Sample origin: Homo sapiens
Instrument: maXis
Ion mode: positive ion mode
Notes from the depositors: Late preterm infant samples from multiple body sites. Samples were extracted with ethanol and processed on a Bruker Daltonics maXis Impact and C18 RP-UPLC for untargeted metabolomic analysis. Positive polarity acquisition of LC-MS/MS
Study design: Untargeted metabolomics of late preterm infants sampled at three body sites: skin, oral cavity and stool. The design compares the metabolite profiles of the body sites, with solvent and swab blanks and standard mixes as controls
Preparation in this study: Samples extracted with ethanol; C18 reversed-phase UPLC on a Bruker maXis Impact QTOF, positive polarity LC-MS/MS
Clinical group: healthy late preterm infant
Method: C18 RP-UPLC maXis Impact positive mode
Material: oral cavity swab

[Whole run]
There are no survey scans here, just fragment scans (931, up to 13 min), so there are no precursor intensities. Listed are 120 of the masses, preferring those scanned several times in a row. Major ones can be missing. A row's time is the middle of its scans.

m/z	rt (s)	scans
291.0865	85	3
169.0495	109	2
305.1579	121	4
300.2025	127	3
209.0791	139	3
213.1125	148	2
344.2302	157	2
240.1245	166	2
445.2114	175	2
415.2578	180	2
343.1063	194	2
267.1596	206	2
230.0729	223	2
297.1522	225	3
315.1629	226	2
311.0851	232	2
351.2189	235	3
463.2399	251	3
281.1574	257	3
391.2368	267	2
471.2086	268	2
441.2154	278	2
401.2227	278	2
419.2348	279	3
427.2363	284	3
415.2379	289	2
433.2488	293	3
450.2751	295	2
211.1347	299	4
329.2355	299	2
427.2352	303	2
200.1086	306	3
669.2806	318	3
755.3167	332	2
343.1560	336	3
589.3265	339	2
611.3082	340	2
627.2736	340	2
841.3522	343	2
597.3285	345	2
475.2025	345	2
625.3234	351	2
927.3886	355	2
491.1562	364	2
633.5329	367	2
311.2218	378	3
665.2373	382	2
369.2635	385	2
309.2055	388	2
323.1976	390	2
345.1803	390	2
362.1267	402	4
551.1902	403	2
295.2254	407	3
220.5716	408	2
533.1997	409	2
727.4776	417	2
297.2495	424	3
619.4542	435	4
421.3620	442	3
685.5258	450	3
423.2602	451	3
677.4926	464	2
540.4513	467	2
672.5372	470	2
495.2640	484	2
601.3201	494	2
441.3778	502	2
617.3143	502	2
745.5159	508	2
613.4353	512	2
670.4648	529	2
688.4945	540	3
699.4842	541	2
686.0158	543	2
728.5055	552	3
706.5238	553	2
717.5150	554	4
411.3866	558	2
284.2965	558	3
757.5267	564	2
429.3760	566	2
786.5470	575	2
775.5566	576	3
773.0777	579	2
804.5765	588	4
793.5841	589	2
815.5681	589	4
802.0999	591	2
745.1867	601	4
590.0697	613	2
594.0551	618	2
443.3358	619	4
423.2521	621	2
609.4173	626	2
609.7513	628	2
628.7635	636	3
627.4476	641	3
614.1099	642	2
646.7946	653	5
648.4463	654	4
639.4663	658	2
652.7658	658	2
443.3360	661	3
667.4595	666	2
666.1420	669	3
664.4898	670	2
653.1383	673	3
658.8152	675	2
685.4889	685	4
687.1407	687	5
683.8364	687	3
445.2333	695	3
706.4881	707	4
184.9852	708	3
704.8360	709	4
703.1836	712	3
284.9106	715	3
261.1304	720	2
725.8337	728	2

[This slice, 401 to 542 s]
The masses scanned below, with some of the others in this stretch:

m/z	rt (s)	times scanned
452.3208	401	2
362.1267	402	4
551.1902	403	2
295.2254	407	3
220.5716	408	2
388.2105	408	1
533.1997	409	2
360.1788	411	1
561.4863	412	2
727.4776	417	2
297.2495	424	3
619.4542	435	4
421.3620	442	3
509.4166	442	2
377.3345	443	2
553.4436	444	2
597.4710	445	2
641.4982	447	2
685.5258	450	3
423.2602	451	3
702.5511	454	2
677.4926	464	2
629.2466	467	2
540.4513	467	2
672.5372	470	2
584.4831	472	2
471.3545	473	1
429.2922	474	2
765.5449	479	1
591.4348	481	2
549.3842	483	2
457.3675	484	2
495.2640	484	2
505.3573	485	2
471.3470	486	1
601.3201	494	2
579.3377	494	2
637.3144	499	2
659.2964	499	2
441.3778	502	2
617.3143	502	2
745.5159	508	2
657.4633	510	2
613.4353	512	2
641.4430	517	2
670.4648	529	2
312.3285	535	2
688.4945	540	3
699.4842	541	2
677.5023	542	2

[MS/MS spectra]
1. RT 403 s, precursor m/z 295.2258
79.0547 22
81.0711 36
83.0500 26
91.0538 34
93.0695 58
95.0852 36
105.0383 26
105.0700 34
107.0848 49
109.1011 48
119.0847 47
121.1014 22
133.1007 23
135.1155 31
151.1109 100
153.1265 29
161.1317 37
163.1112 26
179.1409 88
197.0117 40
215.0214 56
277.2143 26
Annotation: Neutral losses: H2O to 277.2143. C18H31O3+; most likely C18H30O3 as [M+H]+. No structure assigned.

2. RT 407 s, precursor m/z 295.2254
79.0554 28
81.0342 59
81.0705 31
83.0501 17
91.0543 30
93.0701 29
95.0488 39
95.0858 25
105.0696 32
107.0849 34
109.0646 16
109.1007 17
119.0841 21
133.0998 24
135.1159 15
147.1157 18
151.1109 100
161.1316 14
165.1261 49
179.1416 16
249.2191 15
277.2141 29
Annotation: Neutral losses: H2O to 277.2141, CH2O2 to 249.2191. Likely the lipid FA 18:3;O (C18H30O3, [M+H]+).

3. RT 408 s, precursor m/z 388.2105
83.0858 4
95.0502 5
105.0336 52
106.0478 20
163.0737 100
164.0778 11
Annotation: Best ion formula, uncertain: C22H30NO5+.

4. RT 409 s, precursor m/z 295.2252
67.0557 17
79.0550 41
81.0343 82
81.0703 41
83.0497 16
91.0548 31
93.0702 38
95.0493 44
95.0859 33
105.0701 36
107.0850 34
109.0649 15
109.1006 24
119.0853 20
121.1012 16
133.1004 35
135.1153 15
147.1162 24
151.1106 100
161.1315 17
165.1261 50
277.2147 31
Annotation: Neutral losses: H2O to 277.2147. Likely the lipid FA 18:3;O (C18H30O3, [M+H]+).

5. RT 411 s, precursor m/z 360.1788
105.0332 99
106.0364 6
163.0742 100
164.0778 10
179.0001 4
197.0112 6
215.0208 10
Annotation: [M+NH4]+ of C20H22O5; best candidate, uncertain: Di(propylene glycol) dibenzoate, CC(COCC(C)OC(=O)c1ccccc1)OC(=O)c1ccccc1. Class: Benzene and substituted derivatives.
Possible structures for C20H22O5 [M+NH4]+ (probability): 0.62 Di(propylene glycol) dibenzoate, CC(COCC(C)OC(=O)c1ccccc1)OC(=O)c1ccccc1; 0.14 2-(2-benzoyloxypropoxy)propyl benzoate, CC(COC(=O)c1ccccc1)OCC(C)OC(=O)c1ccccc1; 0.06 2-(1-benzoyloxypropan-2-yloxy)propyl benzoate, CC(COC(=O)c1ccccc1)OC(C)COC(=O)c1ccccc1; 0.04 3-(3-benzoyloxypropoxy)propyl benzoate, O=C(OCCCOCCCOC(=O)c1ccccc1)c1ccccc1; 0.14 something else

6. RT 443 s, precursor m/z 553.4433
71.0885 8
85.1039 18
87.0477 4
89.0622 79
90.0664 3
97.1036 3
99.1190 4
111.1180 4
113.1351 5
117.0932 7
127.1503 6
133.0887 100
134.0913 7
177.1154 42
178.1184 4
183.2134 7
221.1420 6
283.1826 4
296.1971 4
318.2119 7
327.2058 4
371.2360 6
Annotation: Best ion formula, uncertain: C28H61N2O8+. Another ion of the same compound would help confirm this.

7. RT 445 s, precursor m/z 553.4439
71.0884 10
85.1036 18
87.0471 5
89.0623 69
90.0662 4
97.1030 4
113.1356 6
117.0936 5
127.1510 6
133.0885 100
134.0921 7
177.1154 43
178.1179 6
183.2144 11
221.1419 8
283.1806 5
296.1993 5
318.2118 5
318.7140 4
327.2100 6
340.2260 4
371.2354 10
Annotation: Best ion formula, uncertain: C28H61N2O8+. Another ion of the same compound would help confirm this.

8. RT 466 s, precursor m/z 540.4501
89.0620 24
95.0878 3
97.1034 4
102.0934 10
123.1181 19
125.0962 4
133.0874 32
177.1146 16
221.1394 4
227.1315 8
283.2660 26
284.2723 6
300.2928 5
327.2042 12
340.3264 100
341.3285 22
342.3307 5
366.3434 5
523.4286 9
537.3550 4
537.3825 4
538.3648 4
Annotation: Best ion formula, uncertain: C28H62NO8+. A better scan would help confirm this.

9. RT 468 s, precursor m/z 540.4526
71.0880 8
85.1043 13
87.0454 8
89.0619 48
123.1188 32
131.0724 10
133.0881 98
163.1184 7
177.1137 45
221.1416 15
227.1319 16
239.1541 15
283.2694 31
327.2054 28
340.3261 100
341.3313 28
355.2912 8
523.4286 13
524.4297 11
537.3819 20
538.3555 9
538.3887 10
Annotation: Neutral losses: NH3 to 523.4286. Best ion formula, uncertain: C28H62NO8+. A better scan would help confirm this.

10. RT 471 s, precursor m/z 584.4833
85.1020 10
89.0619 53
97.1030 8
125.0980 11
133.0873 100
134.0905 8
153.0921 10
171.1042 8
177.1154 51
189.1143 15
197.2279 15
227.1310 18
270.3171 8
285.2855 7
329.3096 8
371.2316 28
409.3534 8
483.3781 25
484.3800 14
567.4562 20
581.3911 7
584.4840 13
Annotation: Neutral losses: NH3 to 567.4562. Best ion formula, uncertain: C34H66NO6+. The call may need more than this one scan.

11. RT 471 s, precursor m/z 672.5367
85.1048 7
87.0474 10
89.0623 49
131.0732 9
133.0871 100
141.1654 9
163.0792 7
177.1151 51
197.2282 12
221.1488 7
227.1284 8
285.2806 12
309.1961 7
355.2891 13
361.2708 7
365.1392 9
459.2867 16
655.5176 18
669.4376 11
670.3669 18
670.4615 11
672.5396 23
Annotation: Best ion formula, uncertain: C38H74NO8+. A better scan would help confirm this.

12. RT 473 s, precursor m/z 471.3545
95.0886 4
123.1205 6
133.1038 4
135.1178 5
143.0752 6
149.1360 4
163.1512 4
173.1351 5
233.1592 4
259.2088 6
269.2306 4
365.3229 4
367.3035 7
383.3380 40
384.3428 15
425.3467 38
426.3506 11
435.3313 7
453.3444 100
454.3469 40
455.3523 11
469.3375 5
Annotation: Neutral losses: H2O to 453.3444, CH2O2 to 425.3467. Best ion formula, uncertain: C29H47N2O3+. A better scan would help confirm this.

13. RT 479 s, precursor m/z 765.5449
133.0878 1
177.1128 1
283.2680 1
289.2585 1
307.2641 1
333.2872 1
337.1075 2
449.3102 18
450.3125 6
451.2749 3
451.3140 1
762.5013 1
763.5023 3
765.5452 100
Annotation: Best ion formula, uncertain: C42H79NaO8P+. Another ion of the same compound would help confirm this.

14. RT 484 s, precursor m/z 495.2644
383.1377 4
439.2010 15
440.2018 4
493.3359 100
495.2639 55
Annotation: Neutral losses: C4H8 to 439.2010. Best ion formula, uncertain: C30H40O4P+. A better scan would help confirm this.

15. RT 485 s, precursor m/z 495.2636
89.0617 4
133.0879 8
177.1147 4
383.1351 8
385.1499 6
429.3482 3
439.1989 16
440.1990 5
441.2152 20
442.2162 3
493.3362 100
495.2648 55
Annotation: Neutral losses: C4H8 to 439.1989. Best ion formula, uncertain: C30H40O4P+. A better scan would help confirm this.

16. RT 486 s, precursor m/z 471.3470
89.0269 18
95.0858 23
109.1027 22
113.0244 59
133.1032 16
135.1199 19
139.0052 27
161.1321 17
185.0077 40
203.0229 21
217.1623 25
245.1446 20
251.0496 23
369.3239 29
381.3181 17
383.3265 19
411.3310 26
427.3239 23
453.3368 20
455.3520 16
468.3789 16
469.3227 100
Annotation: Neutral losses: H2O to 453.3368. Best ion formula, uncertain: C30H47O4+. A better scan would help confirm this.

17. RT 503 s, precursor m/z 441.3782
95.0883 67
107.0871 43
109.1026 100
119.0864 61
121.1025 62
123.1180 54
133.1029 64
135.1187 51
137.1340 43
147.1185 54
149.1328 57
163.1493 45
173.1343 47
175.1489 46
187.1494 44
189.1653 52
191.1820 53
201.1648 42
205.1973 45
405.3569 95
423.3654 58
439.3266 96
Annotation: Neutral losses: H2O to 423.3654, 2 H2O to 405.3569. Best ion formula, uncertain: C30H49O2+. A better scan would help confirm this.

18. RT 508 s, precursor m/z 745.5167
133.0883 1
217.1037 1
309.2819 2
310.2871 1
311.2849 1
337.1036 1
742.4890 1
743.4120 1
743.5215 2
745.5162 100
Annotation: Best ion formula, uncertain: C38H74NaO12+. Another ion of the same compound would help confirm this.

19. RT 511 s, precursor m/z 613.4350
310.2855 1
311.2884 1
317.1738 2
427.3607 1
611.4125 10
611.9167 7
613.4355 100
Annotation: Best ion formula, uncertain: C32H62NaO9+. Another ion of the same compound would help confirm this.

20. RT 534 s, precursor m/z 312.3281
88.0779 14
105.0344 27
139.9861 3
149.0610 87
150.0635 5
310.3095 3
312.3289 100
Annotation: Best ion formula, uncertain: C20H42NO+. A better scan would help confirm this.

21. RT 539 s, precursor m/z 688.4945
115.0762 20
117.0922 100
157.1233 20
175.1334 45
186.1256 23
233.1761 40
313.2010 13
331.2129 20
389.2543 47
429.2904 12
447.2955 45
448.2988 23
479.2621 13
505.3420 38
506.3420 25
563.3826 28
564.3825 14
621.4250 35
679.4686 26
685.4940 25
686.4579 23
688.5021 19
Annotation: Best ion formula, uncertain: C37H70NO10+.

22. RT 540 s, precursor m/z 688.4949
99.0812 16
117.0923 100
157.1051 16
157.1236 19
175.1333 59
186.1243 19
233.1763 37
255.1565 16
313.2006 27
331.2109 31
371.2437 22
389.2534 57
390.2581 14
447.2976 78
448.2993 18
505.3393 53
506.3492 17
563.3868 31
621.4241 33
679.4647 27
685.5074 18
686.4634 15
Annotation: Best ion formula, uncertain: C37H70NO10+.

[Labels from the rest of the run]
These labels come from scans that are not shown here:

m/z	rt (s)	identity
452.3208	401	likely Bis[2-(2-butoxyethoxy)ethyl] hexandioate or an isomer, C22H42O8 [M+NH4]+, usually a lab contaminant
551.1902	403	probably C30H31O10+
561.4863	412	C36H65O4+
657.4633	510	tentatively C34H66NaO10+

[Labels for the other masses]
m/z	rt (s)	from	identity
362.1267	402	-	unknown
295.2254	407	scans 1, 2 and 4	likely FA 18:3;O, C18H30O3 [M+H]+
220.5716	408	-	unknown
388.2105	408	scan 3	tentatively C22H30NO5+
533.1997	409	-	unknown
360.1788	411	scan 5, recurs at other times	tentatively Di(propylene glycol) dibenzoate, C20H22O5 [M+NH4]+, usually a lab contaminant (perhaps background, or a peak's tail)
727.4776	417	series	likely an ethoxylated polymer, in a series with steps of C2H4O
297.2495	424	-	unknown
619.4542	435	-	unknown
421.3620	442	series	likely an ethoxylated polymer, in a series with steps of C2H4O
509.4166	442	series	likely an ethoxylated polymer, in a series with steps of C2H4O
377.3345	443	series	likely an ethoxylated polymer, in a series with steps of C2H4O
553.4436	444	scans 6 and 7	tentatively C28H61N2O8+
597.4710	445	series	likely an ethoxylated polymer, in a series with steps of C2H4O
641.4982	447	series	likely an ethoxylated polymer, in a series with steps of C2H4O
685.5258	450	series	likely an ethoxylated polymer, in a series with steps of C2H4O
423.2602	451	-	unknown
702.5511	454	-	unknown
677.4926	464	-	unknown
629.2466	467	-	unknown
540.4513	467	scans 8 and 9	tentatively C28H62NO8+
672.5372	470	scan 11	tentatively C38H74NO8+
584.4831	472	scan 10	tentatively C34H66NO6+
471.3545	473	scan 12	tentatively C29H47N2O3+
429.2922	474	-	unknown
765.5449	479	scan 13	tentatively C42H79NaO8P+
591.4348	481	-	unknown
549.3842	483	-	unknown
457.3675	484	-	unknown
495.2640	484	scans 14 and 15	tentatively C30H40O4P+
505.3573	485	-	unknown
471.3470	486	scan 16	tentatively C30H47O4+
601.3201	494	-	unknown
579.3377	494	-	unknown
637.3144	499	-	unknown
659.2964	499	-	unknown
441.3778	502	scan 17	tentatively C30H49O2+
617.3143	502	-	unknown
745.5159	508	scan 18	tentatively C38H74NaO12+
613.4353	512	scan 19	tentatively C32H62NaO9+
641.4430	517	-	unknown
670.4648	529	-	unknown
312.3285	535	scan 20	tentatively C20H42NO+
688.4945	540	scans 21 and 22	tentatively C37H70NO10+
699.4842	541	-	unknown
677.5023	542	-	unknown